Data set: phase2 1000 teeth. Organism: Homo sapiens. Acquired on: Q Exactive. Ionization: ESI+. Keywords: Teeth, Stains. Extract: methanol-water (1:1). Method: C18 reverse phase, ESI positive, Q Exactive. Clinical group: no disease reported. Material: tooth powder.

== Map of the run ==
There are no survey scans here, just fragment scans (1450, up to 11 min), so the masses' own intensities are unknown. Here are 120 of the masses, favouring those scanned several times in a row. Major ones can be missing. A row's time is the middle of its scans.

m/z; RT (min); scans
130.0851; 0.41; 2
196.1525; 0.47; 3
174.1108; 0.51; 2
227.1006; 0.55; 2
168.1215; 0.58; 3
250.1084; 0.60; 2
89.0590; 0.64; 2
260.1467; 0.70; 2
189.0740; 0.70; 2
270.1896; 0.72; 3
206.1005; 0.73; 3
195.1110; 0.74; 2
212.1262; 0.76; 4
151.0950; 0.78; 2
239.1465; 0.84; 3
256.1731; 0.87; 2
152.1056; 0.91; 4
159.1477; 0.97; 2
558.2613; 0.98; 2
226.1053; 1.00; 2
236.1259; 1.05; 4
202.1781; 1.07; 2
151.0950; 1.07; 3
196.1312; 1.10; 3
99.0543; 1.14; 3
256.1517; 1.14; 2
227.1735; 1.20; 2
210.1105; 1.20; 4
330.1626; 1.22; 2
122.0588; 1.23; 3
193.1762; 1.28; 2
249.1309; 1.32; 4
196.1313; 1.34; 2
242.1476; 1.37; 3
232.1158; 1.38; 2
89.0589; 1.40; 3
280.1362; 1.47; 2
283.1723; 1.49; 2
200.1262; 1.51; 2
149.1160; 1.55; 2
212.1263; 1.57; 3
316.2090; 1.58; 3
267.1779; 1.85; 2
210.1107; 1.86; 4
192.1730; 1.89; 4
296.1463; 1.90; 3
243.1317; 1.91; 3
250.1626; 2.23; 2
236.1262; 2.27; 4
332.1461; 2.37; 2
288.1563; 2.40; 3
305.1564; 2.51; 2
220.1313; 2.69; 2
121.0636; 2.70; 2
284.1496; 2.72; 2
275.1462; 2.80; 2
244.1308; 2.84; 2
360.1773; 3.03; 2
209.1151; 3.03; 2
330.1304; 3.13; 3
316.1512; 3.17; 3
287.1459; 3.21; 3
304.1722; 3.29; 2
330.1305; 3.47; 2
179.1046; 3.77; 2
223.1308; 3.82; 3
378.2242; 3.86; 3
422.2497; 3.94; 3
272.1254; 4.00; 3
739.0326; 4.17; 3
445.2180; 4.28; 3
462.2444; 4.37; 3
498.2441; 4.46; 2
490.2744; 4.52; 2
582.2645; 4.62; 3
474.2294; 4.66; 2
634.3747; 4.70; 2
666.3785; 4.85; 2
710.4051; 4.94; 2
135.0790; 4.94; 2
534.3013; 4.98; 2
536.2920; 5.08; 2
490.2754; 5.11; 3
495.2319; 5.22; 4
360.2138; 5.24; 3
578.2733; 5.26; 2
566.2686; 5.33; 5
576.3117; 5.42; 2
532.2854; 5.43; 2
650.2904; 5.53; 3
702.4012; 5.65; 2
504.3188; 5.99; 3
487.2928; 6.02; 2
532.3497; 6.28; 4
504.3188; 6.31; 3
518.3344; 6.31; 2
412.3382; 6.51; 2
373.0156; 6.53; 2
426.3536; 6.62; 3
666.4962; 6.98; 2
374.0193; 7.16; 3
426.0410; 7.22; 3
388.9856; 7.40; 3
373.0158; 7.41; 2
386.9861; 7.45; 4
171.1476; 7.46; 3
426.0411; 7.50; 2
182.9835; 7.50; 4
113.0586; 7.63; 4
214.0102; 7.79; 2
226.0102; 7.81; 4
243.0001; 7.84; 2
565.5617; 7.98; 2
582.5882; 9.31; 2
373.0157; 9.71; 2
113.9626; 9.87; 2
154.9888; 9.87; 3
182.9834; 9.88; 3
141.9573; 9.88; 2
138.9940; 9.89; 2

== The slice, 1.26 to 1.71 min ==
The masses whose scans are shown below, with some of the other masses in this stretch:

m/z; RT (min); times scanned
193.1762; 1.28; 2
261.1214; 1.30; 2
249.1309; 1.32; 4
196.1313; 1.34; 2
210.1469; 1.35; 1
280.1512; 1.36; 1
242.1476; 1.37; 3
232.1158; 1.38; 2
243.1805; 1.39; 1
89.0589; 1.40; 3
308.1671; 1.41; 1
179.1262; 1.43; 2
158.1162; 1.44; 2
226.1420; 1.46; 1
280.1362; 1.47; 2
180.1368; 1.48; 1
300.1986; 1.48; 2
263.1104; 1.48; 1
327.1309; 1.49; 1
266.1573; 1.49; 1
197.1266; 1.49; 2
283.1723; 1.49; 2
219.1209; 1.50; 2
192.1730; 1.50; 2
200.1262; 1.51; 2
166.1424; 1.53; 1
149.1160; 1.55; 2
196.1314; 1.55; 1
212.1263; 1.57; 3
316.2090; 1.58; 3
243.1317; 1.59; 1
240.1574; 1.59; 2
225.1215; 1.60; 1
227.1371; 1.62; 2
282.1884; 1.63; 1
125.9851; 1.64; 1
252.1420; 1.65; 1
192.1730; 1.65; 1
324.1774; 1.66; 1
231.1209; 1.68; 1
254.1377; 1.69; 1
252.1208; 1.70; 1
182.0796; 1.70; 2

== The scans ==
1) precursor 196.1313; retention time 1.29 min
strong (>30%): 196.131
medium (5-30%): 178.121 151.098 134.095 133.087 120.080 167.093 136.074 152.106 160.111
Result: Putatively 2,2'-[(4-Methylphenyl)imino]diethanol (C11H17NO2, [M+H]+): Cc1ccc(N(CCO)CCO)cc1.
Peaks:
196.131 C11H18NO2+ (precursor)
178.121 C11H16NO+ loss of H2O
160.111 C11H14N+ loss of 2 H2O
152.106 C9H14NO+ loss of C2H4O
151.098 C9H13NO+•
134.095 C9H12N+ loss of C2H6O2
120.080 C8H10N+ loss of C3H8O2

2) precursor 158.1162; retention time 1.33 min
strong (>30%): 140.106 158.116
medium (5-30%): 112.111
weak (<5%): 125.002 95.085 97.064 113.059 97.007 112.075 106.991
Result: C8H16NO2+; most likely C8H15NO2 as [M+H]+. No structure assigned.
Peaks:
158.116 C8H16NO2+ (precursor)
140.106 C8H14NO+ loss of H2O
112.111 C7H14N+ loss of CH2O2

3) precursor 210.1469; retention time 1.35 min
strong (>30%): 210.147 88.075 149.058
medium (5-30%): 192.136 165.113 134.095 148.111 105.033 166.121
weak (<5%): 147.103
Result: C12H20NO2+; most likely C12H19NO2 as [M+H]+. No structure assigned.
Peaks:
210.147 C12H20NO2+ (precursor)
192.136 C12H18NO+ loss of H2O
166.121 C10H16NO+ loss of C2H4O
165.113 C10H15NO+•
148.111 C10H14N+ loss of C2H6O2
134.095 C9H12N+ loss of C3H8O2
105.033 C7H5O+
88.075 C4H10NO+ loss of C8H10O
Chance of each structure for C12H19NO2 [M+H]+:
2-[N-(2-hydroxyethyl)-3,4-dimethylanilino]ethanol, Cc1ccc(N(CCO)CCO)cc1C (15%)
2-[N-(2-hydroxyethyl)-3,5-dimethylanilino]ethanol, Cc1cc(C)cc(N(CCO)CCO)c1 (11%)
2-[N-(2-hydroxyethyl)-2,6-dimethylanilino]ethanol, Cc1cccc(C)c1N(CCO)CCO (6%)
other (68%)

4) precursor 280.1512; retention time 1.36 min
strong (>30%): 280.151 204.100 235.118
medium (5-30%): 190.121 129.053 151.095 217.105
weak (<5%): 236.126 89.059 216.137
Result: Composition C15H22NO4+; not identified further.
Peaks:
280.151 C15H22NO4+ (precursor)
236.126 C13H18NO3+ loss of C2H4O
235.118 C13H17NO3+•
204.100 C12H14NO2+ loss of C3H8O2
190.121 C12H16NO+ loss of C3H6O3
151.095 C6H15O4+ loss of C9H7N
129.053 C6H9O3+ loss of C9H13NO

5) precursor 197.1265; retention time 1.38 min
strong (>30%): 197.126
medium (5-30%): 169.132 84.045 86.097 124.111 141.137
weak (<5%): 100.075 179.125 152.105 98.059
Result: Composition C10H17N2O2+; not identified further.
Peaks:
197.126 C10H17N2O2+ (precursor)
169.132 C9H17N2O+ loss of CO
152.105 C9H14NO+ loss of CH3NO
141.137 C8H17N2+ loss of C2O2
124.111 C8H14N+ loss of C2H3NO2
100.075 C5H10NO+ loss of C5H7NO
98.059 C5H8NO+ loss of C5H9NO
86.097 C5H12N+ loss of C5H5NO2

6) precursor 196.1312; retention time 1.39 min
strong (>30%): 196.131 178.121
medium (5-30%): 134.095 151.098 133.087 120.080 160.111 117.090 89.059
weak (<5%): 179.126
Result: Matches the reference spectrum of 2,2'-[(4-Methylphenyl)imino]diethanol. Formula C11H17NO2, ion [M+H]+, structure Cc1ccc(N(CCO)CCO)cc1.
Peaks:
196.131 C11H18NO2+ (precursor)
178.121 C11H16NO+ loss of H2O
160.111 C11H14N+ loss of 2 H2O
151.098 C9H13NO+•
134.095 C9H12N+ loss of C2H6O2
120.080 C8H10N+ loss of C3H8O2

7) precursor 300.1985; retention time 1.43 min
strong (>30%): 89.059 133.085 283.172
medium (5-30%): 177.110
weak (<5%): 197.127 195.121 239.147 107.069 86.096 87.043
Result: [M+NH4]+ of C12H26O7: Hexaethylene glycol, OCCOCCOCCOCCOCCOCCO. Class: Organooxygen compounds.
Peaks:
283.172 C12H27O7+ loss of NH3
133.085 C6H13O3+
89.059 C4H9O2+
Chance of each structure for C12H26O7 [M+NH4]+:
Hexaethylene glycol, OCCOCCOCCOCCOCCOCCO (95%)
other (5%)

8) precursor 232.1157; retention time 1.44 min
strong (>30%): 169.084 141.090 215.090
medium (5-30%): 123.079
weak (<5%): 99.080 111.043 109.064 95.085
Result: Composition C10H18NO5+; not identified further.
Peaks:
215.090 C10H15O5+ loss of NH3
169.084 C9H13O3+ loss of CH5NO2
141.090 C8H13O2+ loss of C2H5NO3
123.079 C8H11O+ loss of C2H7NO4

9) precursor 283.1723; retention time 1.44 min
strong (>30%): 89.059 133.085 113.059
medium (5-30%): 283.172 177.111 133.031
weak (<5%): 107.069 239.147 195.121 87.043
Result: Comes out with scan 7, and together they fit one molecule, C12H26O7, as [M+NH4]+ there and [M+H]+ here. That would make the ion C12H27O7+.
Peaks:
283.172 C12H27O7+ (precursor)
177.111 C8H17O4+ loss of C4H10O3
133.085 C6H13O3+ loss of C6H14O4
113.059 C6H9O2+
89.059 C4H9O2+ loss of C8H18O5

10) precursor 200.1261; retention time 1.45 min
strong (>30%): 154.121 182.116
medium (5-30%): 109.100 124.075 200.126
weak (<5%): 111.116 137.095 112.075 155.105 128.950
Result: C10H18NO3+; most likely C10H17NO3 as [M+H]+. No structure assigned.
Peaks:
200.126 C10H18NO3+ (precursor)
182.116 C10H16NO2+ loss of H2O
154.121 C9H16NO+ loss of CH2O2
124.075 C7H10NO+ loss of C3H8O2
109.100 C8H13+ loss of C2H5NO3

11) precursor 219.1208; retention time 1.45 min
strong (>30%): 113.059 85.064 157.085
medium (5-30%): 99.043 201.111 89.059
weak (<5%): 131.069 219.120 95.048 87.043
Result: C10H19O5+; most likely C10H18O5 as [M+H]+. No structure assigned.
Peaks:
219.120 C10H19O5+ (precursor)
201.111 C10H17O4+ loss of H2O
157.085 C8H13O3+ loss of C2H6O2
131.069 C6H11O3+ loss of C4H8O2
113.059 C6H9O2+ loss of C4H10O3
99.043 C5H7O2+ loss of C5H12O3
89.059 C4H9O2+ loss of C6H10O3
85.064 C5H9O+ loss of C5H10O4
Chance of each structure for C10H18O5 [M+H]+:
CC(=O)CCCC(=O)OCCOCCO (in silico) (17%)
other (83%)

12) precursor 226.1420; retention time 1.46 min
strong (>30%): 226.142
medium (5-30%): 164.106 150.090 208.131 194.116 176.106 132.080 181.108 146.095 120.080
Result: C12H20NO3+; most likely C12H19NO3 as [M+H]+. No structure assigned.
Peaks:
226.142 C12H20NO3+ (precursor)
208.131 C12H18NO2+ loss of H2O
194.116 C11H16NO2+ loss of CH4O
181.108 C10H15NO2+•
176.106 C11H14NO+
164.106 C10H14NO+ loss of C2H6O2
150.090 C9H12NO+ loss of C3H8O2
146.095 C10H12N+
132.080 C9H10N+
120.080 C8H10N+ loss of C4H10O3

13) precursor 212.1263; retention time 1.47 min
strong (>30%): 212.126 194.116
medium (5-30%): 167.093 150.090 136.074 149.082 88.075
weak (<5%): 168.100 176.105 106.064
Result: C11H18NO3+; most likely C11H17NO3 as [M+H]+. No structure assigned.
Peaks:
212.126 C11H18NO3+ (precursor)
194.116 C11H16NO2+ loss of H2O
176.105 C11H14NO+ loss of 2 H2O
168.100 C9H14NO2+ loss of C2H4O
167.093 C9H13NO2+•
150.090 C9H12NO+ loss of C2H6O2
149.082 C9H11NO+•
136.074 C8H10NO+ loss of C3H8O2
106.064 C7H8N+ loss of C4H10O3
88.075 C4H10NO+ loss of C7H8O2
Chance of each structure for C11H17NO3 [M+H]+:
5-[bis(2-hydroxyethyl)amino]-2-methylphenol, Cc1ccc(N(CCO)CCO)cc1O (14%)
Cc1ccc(O)c(N(CCO)CCO)c1 (in silico) (7%)
Cc1ccc(N(CCO)CCO)c(O)c1 (in silico) (3%)
other (76%)

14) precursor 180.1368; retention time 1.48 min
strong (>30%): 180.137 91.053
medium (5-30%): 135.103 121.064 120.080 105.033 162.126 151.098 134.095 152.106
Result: Composition C11H18NO+; not identified further. Class: Benzene and substituted derivatives.
Peaks:
180.137 C11H18NO+ (precursor)
162.126 C11H16N+ loss of H2O
152.106 C9H14NO+ loss of C2H4
151.098 C9H13NO+•
135.103 C9H13N+•
134.095 C9H12N+ loss of C2H6O
121.064 C8H9O+ loss of C3H9N
120.080 C8H10N+ loss of C3H8O
91.053 C7H7+ loss of C4H11NO

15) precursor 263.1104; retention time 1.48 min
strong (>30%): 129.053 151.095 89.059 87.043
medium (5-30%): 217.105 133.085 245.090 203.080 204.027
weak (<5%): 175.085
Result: Composition C11H19O7+; not identified further.
Peaks:
217.105 C10H17O5+ loss of CH2O2
151.095 C6H15O4+ loss of C5H4O3
133.085 C6H13O3+ loss of C5H6O4
129.053 C6H9O3+ loss of C5H10O4
89.059 C4H9O2+ loss of C7H10O5
87.043 C4H7O2+ loss of C7H12O5
Chance of each structure for C11H18O7 [M+H]+:
O=C1CCC(O)C(=O)OCCOCCOCCO1 (in silico) (8%)
CC(=COCCOCCOCCO)C(=O)OC=O (4%)
1,4,7,10,13-pentaoxacyclohexadecane-14,16-dione, O=C1CC(=O)OCCOCCOCCOCCO1 (3%)
other (85%)

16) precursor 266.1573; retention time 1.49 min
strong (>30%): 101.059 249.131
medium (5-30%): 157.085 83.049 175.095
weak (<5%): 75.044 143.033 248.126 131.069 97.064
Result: Composition C11H24NO6+; not identified further.
Peaks:
249.131 C11H21O6+ loss of NH3
175.095 C8H15O4+ loss of C3H9NO2
157.085 C8H13O3+
101.059 C5H9O2+ loss of C6H15NO4
83.049 C5H7O+

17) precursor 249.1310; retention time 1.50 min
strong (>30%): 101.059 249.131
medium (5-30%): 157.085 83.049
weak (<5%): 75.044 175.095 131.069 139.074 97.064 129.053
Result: Best ion formula, uncertain: C11H21O6+.
Peaks:
249.131 C11H21O6+ (precursor)
157.085 C8H13O3+ loss of C3H8O3
101.059 C5H9O2+ loss of C6H12O4
83.049 C5H7O+ loss of C6H14O5

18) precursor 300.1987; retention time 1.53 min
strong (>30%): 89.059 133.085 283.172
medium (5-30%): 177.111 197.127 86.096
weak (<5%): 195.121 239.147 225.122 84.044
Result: [M+NH4]+ of C12H26O7: Hexaethylene glycol, OCCOCCOCCOCCOCCOCCO. Class: Organooxygen compounds.
Peaks:
283.172 C12H27O7+ loss of NH3
239.147 C10H23O6+ loss of C2H7NO
195.121 C8H19O5+ loss of C4H11NO2
133.085 C6H13O3+
89.059 C4H9O2+
Chance of each structure for C12H26O7 [M+NH4]+:
Hexaethylene glycol, OCCOCCOCCOCCOCCOCCO (93%)
other (7%)

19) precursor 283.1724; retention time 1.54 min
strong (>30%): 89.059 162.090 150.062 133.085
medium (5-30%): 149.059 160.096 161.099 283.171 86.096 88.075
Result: Elutes with scan 7, and together they fit one molecule, C12H26O7, as [M+NH4]+ there and [M+H]+ here. Without that clue: Small ions: 160.096 C7H14NO3+, 133.085 C6H13O3+, 89.059 C4H9O2+, 88.075 C4H10NO+, 86.096 C5H12N+. No formula scored well. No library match.

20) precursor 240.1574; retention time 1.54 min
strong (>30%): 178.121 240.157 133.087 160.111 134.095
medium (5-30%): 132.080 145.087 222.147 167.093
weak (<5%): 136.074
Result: Composition C13H22NO3+; not identified further. Class: Benzene and substituted derivatives.
Peaks:
240.157 C13H22NO3+ (precursor)
222.147 C13H20NO2+ loss of H2O
178.121 C11H16NO+ loss of C2H6O2
160.111 C11H14N+
136.074 C8H10NO+ loss of C5H12O2
134.095 C9H12N+ loss of C4H10O3
132.080 C9H10N+

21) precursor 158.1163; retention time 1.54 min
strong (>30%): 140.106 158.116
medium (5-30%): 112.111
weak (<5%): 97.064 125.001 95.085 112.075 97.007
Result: C8H16NO2+; most likely C8H15NO2 as [M+H]+. No structure assigned.
Peaks:
158.116 C8H16NO2+ (precursor)
140.106 C8H14NO+ loss of H2O
112.111 C7H14N+ loss of CH2O2
Chance of each structure for C8H15NO2 [M+H]+:
1-[(2S)-2-hydroxypropyl]piperidin-2-one, CC(O)CN1CCCCC1=O (25%)
other (75%)

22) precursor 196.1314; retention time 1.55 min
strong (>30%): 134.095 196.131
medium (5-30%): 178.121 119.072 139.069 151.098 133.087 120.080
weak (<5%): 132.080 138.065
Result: Formula C11H17NO2, ion [M+H]+. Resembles 2,2'-[(4-Methylphenyl)imino]diethanol (Cc1ccc(N(CCO)CCO)cc1) but not peak for peak; possibly an isomer.
Peaks:
196.131 C11H18NO2+ (precursor)
178.121 C11H16NO+ loss of H2O
134.095 C9H12N+ loss of C2H6O2
132.080 C9H10N+
120.080 C8H10N+ loss of C3H8O2
119.072 C8H9N+•

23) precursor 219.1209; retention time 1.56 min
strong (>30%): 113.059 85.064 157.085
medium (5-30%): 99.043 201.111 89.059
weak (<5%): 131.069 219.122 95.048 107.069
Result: C10H19O5+; most likely C10H18O5 as [M+H]+. No structure assigned.
Peaks:
219.122 C10H19O5+ (precursor)
201.111 C10H17O4+ loss of H2O
157.085 C8H13O3+ loss of C2H6O2
131.069 C6H11O3+ loss of C4H8O2
113.059 C6H9O2+ loss of C4H10O3
99.043 C5H7O2+ loss of C5H12O3
89.059 C4H9O2+ loss of C6H10O3
85.064 C5H9O+ loss of C5H10O4
Chance of each structure for C10H18O5 [M+H]+:
CC(=O)CCCC(=O)OCCOCCO (in silico) (17%)
other (83%)

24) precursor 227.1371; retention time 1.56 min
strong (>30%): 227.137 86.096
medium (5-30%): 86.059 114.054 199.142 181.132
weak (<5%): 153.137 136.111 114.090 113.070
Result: C11H19N2O3+; most likely C11H18N2O3 as [M+H]+. No structure assigned. Class: Carboxylic acids and derivatives.
Peaks:
227.137 C11H19N2O3+ (precursor)
199.142 C10H19N2O2+ loss of CO
181.132 C10H17N2O+ loss of CH2O2
153.137 C9H17N2+ loss of C2H2O3
136.111 C9H14N+ loss of C2H5NO3
114.090 C6H12NO+ loss of C5H7NO2
114.054 C5H8NO2+ loss of C6H11NO
86.096 C5H12N+ loss of C6H7NO3
86.059 C4H8NO+ loss of C7H11NO2
Chance of each structure for C11H18N2O3 [M+H]+:
CC(C)CC1NC(=O)C2C(O)CCN2C1=O (27%)
cyclo(L-Leu-L-4-Hyp), CC(C)CC1NC(=O)C2CC(O)CN2C1=O (12%)
cyclo(2-Hydroxy-Pro-Leu), CC(C)CC1NC(=O)C2(O)CCCN2C1=O (9%)
CCC(C)C1NC(=O)C2C(O)CCN2C1=O (6%)
CC(C)CC1N=C(O)C2CCC(O)N2C1=O (6%)
other (40%)

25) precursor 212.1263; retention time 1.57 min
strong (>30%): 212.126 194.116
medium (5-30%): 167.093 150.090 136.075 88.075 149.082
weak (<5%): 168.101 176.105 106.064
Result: C11H18NO3+; most likely C11H17NO3 as [M+H]+. No structure assigned.
Peaks:
212.126 C11H18NO3+ (precursor)
194.116 C11H16NO2+ loss of H2O
176.105 C11H14NO+ loss of 2 H2O
168.101 C9H14NO2+ loss of C2H4O
167.093 C9H13NO2+•
150.090 C9H12NO+ loss of C2H6O2
149.082 C9H11NO+•
136.075 C8H10NO+ loss of C3H8O2
106.064 C7H8N+ loss of C4H10O3
88.075 C4H10NO+ loss of C7H8O2
Chance of each structure for C11H17NO3 [M+H]+:
5-[bis(2-hydroxyethyl)amino]-2-methylphenol, Cc1ccc(N(CCO)CCO)cc1O (14%)
Cc1ccc(O)c(N(CCO)CCO)c1 (in silico) (7%)
Cc1ccc(N(CCO)CCO)c(O)c1 (in silico) (3%)
other (76%)

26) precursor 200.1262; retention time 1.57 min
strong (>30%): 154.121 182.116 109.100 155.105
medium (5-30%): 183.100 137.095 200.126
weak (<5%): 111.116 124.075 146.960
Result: C10H18NO3+; most likely C10H17NO3 as [M+H]+. No structure assigned.
Peaks:
200.126 C10H18NO3+ (precursor)
183.100 C10H15O3+ loss of NH3
182.116 C10H16NO2+ loss of H2O
155.105 C9H15O2+ loss of CH3NO
154.121 C9H16NO+ loss of CH2O2
137.095 C9H13O+ loss of CH5NO2
111.116 C8H15+ loss of C2H3NO3
109.100 C8H13+ loss of C2H5NO3

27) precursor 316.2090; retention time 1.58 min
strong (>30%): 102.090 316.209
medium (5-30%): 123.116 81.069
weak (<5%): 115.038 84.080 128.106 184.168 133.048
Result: C16H30NO5+; most likely C16H29NO5 as [M+H]+. No structure assigned. Class: Fatty Acyls.
Peaks:
316.209 C16H30NO5+ (precursor)
123.116 C9H15+ loss of C7H15NO5
115.038 C5H7O3+
102.090 C5H12NO+
84.080 C5H10N+
81.069 C6H9+
Chance of each structure for C16H29NO5 [M+H]+:
COC(=O)CCC(=O)OCCN1C(C)(C)CC(O)CC1(C)C (11%)
CC1(C)CC(OC(=O)CCCC(=O)O)CC(C)(C)N1CCO (in silico) (3%)
COC(=O)CCC(=O)OC1CC(C)(C)N(CCO)C(C)(C)C1 (in silico) (3%)
other (83%)

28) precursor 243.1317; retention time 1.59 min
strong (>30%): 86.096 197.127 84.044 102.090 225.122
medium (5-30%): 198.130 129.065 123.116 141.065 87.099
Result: C11H19N2O4+; most likely C11H18N2O4 as [M+H]+. No structure assigned. Class: Carboxylic acids and derivatives.
Peaks:
225.122 C11H17N2O3+ loss of H2O
197.127 C10H17N2O2+ loss of CH2O2
141.065 C6H9N2O2+ loss of C5H10O2
129.065 C5H9N2O2+ loss of C6H10O2
123.116 C9H15+ loss of C2H4N2O4
102.090 C5H12NO+ loss of C6H7NO3
86.096 C5H12N+ loss of C6H7NO4
84.044 C4H6NO+ loss of C7H13NO3
Chance of each structure for C11H18N2O4 [M+H]+:
3-(5-butan-2-yl-3,6-dioxopiperazin-2-yl)propanoic acid, CCC(C)C1NC(=O)C(CCC(=O)O)NC1=O (7%)
PyroglutamylIsoleucine, CCC(C)C(NC(=O)C1CCC(=O)N1)C(=O)O (6%)
Pyroglutamylleucine, CC(C)CC(NC(=O)C1CCC(=O)N1)C(=O)O (5%)
other (82%)

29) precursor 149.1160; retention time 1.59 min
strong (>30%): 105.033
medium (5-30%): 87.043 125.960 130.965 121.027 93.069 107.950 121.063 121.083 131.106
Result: Composition C7H17O3+; not identified further. This scan alone may not settle the call.

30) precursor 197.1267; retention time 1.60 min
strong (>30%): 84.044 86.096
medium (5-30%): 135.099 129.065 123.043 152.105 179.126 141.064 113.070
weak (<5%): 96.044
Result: Composition C10H17N2O2+; not identified further. Class: Carboxylic acids and derivatives.
Peaks:
152.105 C9H14NO+ loss of CH3NO
141.064 C6H9N2O2+ loss of C4H8
129.065 C5H9N2O2+ loss of C5H8
123.043 C7H7O2+ loss of C3H10N2
113.070 C5H9N2O+ loss of C5H8O
96.044 C5H6NO+ loss of C5H11NO
86.096 C5H12N+ loss of C5H5NO2
84.044 C4H6NO+ loss of C6H11NO
Chance of each structure:
N-(2-hydroxy-3-methylbutyl)-5-oxopyrrolidine-2-carboxamide, CC(C)C(O)CNC(=O)C1CCC(=O)N1 as [M+H-H2O]+ (6%)
Fasoracetam, O=C1CCC(C(=O)N2CCCCC2)N1 as [M+H]+ (6%)
N-(3-hydroxypentyl)-5-oxopyrrolidine-2-carboxamide, CCC(O)CCNC(=O)C1CCC(=O)N1 as [M+H-H2O]+ (3%)
other (85%)

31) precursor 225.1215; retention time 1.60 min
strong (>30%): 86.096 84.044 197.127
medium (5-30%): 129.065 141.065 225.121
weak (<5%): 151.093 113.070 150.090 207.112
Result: Elutes with scan 28, and the two masses fit one molecule, C11H18N2O4, as [M+H]+ there and [M+H-H2O]+ here. So this ion is probably C11H17N2O3+.
Peaks:
225.121 C11H17N2O3+ (precursor)
197.127 C10H17N2O2+ loss of CO
141.065 C6H9N2O2+ loss of C5H8O
129.065 C5H9N2O2+ loss of C6H8O
86.096 C5H12N+ loss of C6H5NO3
84.044 C4H6NO+ loss of C7H11NO2

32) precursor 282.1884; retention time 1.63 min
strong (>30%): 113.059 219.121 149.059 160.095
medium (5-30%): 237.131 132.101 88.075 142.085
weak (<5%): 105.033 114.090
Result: C12H28NO6+; most likely C12H24O6 as [M+NH4]+. No structure assigned.
Peaks:
237.131 C10H21O6+ loss of C2H7N
219.121 C10H19O5+
149.059 C9H9O2+
113.059 C6H9O2+
105.033 C7H5O+

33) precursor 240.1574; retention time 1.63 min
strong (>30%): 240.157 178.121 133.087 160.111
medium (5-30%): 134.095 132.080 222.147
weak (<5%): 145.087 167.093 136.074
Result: Composition C13H22NO3+; not identified further. Class: Benzene and substituted derivatives.
Peaks:
240.157 C13H22NO3+ (precursor)
222.147 C13H20NO2+ loss of H2O
178.121 C11H16NO+ loss of C2H6O2
160.111 C11H14N+
134.095 C9H12N+ loss of C4H10O3
132.080 C9H10N+

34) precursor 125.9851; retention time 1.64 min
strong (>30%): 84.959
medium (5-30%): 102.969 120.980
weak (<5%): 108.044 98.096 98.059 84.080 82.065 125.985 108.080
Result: Probably not a sample metabolite as such: calcium adduct ion, CaC3H4NO2+.

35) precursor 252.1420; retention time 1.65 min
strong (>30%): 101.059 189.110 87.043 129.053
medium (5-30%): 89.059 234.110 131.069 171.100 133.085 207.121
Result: C10H22NO6+; most likely C10H18O6 as [M+NH4]+. No structure assigned.
Peaks:
207.121 C9H19O5+ loss of CH3NO
189.110 C9H17O4+ loss of CH5NO2
171.100 C9H15O3+
133.085 C6H13O3+ loss of C4H9NO3
131.069 C6H11O3+ loss of C4H11NO3
129.053 C6H9O3+
101.059 C5H9O2+ loss of C5H13NO4
89.059 C4H9O2+ loss of C6H13NO4
87.043 C4H7O2+ loss of C6H15NO4

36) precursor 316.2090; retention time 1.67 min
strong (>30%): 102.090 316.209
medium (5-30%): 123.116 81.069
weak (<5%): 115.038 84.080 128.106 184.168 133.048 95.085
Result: C16H30NO5+; most likely C16H29NO5 as [M+H]+. No structure assigned. Class: Fatty Acyls.
Peaks:
316.209 C16H30NO5+ (precursor)
128.106 C7H14NO+ loss of C9H16O4
123.116 C9H15+ loss of C7H15NO5
115.038 C5H7O3+
102.090 C5H12NO+
84.080 C5H10N+
81.069 C6H9+
Chance of each structure for C16H29NO5 [M+H]+:
COC(=O)CCC(=O)OCCN1C(C)(C)CC(O)CC1(C)C (11%)
CC1(C)CC(OC(=O)CCCC(=O)O)CC(C)(C)N1CCO (in silico) (3%)
COC(=O)CCC(=O)OC1CC(C)(C)N(CCO)C(C)(C)C1 (in silico) (3%)
other (83%)

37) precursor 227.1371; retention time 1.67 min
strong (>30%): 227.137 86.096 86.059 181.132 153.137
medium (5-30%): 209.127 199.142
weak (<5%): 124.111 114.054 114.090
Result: C11H19N2O3+; most likely C11H18N2O3 as [M+H]+. No structure assigned. Class: Carboxylic acids and derivatives.
Peaks:
227.137 C11H19N2O3+ (precursor)
209.127 C11H17N2O2+ loss of H2O
199.142 C10H19N2O2+ loss of CO
181.132 C10H17N2O+ loss of CH2O2
153.137 C9H17N2+ loss of C2H2O3
124.111 C8H14N+ loss of C3H5NO3
86.096 C5H12N+ loss of C6H7NO3
86.059 C4H8NO+ loss of C7H11NO2
Chance of each structure for C11H18N2O3 [M+H]+:
CC(C)CC1NC(=O)C2C(O)CCN2C1=O (27%)
cyclo(L-Leu-L-4-Hyp), CC(C)CC1NC(=O)C2CC(O)CN2C1=O (12%)
cyclo(2-Hydroxy-Pro-Leu), CC(C)CC1NC(=O)C2(O)CCCN2C1=O (9%)
CCC(C)C1NC(=O)C2C(O)CCN2C1=O (6%)
CC(C)CC1N=C(O)C2CCC(O)N2C1=O (6%)
other (40%)

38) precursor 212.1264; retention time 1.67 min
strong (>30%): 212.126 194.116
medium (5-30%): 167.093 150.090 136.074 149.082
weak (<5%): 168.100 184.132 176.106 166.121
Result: C11H18NO3+; most likely C11H17NO3 as [M+H]+. No structure assigned.
Peaks:
212.126 C11H18NO3+ (precursor)
194.116 C11H16NO2+ loss of H2O
184.132 C10H18NO2+ loss of CO
176.106 C11H14NO+ loss of 2 H2O
168.100 C9H14NO2+ loss of C2H4O
167.093 C9H13NO2+•
166.121 C10H16NO+ loss of CH2O2
150.090 C9H12NO+ loss of C2H6O2
149.082 C9H11NO+•
136.074 C8H10NO+ loss of C3H8O2
Chance of each structure for C11H17NO3 [M+H]+:
5-[bis(2-hydroxyethyl)amino]-2-methylphenol, Cc1ccc(N(CCO)CCO)cc1O (14%)
Cc1ccc(O)c(N(CCO)CCO)c1 (in silico) (7%)
Cc1ccc(N(CCO)CCO)c(O)c1 (in silico) (3%)
other (76%)

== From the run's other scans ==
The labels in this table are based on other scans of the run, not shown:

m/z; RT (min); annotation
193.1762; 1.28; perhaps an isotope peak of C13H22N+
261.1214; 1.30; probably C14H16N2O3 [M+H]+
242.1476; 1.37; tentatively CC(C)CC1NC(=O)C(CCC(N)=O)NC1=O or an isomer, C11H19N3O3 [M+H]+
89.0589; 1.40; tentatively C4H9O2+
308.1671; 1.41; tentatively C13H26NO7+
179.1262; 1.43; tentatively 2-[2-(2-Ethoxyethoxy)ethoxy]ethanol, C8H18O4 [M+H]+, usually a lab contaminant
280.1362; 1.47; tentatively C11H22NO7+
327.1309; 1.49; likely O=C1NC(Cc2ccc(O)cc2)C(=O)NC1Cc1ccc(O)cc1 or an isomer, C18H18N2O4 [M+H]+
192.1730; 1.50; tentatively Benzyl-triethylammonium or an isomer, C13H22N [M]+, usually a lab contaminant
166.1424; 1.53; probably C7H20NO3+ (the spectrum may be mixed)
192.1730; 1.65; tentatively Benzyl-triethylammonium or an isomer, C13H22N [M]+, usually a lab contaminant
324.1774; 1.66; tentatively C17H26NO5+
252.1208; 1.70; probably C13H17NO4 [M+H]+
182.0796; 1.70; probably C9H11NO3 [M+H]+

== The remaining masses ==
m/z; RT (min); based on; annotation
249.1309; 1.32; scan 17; tentatively C11H21O6+
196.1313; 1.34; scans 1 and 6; putatively 2,2'-[(4-Methylphenyl)imino]diethanol, C11H17NO2 [M+H]+, usually a lab contaminant
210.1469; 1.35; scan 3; probably C12H19NO2 [M+H]+
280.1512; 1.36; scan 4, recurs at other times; C15H22NO4+ (perhaps background, or a peak's tail)
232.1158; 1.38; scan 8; C10H18NO5+
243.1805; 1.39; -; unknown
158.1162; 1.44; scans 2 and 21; probably C8H15NO2 [M+H]+
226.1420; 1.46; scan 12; probably C12H19NO3 [M+H]+
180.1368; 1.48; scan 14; C11H18NO+
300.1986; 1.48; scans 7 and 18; Hexaethylene glycol, C12H26O7 [M+NH4]+, usually a lab contaminant
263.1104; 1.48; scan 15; C11H19O7+
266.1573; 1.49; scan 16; C11H24NO6+
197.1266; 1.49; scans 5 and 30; C10H17N2O2+
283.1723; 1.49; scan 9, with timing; probably [M+H]+ of the molecule that gives 300.1986 (Hexaethylene glycol), usually a lab contaminant
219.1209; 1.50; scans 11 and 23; probably C10H18O5 [M+H]+
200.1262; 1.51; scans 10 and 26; probably C10H17NO3 [M+H]+
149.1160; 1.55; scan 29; probably C7H17O3+
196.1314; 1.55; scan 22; tentatively 2,2'-[(4-Methylphenyl)imino]diethanol or an isomer, C11H17NO2 [M+H]+, usually a lab contaminant
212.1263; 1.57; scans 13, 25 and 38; probably C11H17NO3 [M+H]+
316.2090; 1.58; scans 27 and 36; probably C16H29NO5 [M+H]+
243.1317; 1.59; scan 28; probably C11H18N2O4 [M+H]+
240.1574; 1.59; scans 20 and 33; C13H22NO3+
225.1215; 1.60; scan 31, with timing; probably [M+H-H2O]+ of the molecule that gives 243.1317 (C11H18N2O4)
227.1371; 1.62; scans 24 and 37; probably C11H18N2O3 [M+H]+
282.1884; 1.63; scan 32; probably C12H24O6 [M+NH4]+
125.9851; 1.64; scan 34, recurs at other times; probably a calcium adduct ion (perhaps background, or a peak's tail)
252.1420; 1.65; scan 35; probably C10H18O6 [M+NH4]+
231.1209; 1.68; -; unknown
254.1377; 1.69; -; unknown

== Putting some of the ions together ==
- At 1.48 min, 2 masses probably come from one molecule, Hexaethylene glycol (C12H26O7), usually a lab contaminant: 300.1986 [M+NH4]+ and 283.1723 [M+H]+.
- At 1.59 min, 2 masses probably come from one molecule, C11H18N2O4: 243.1317 [M+H]+ and 225.1215 [M+H-H2O]+.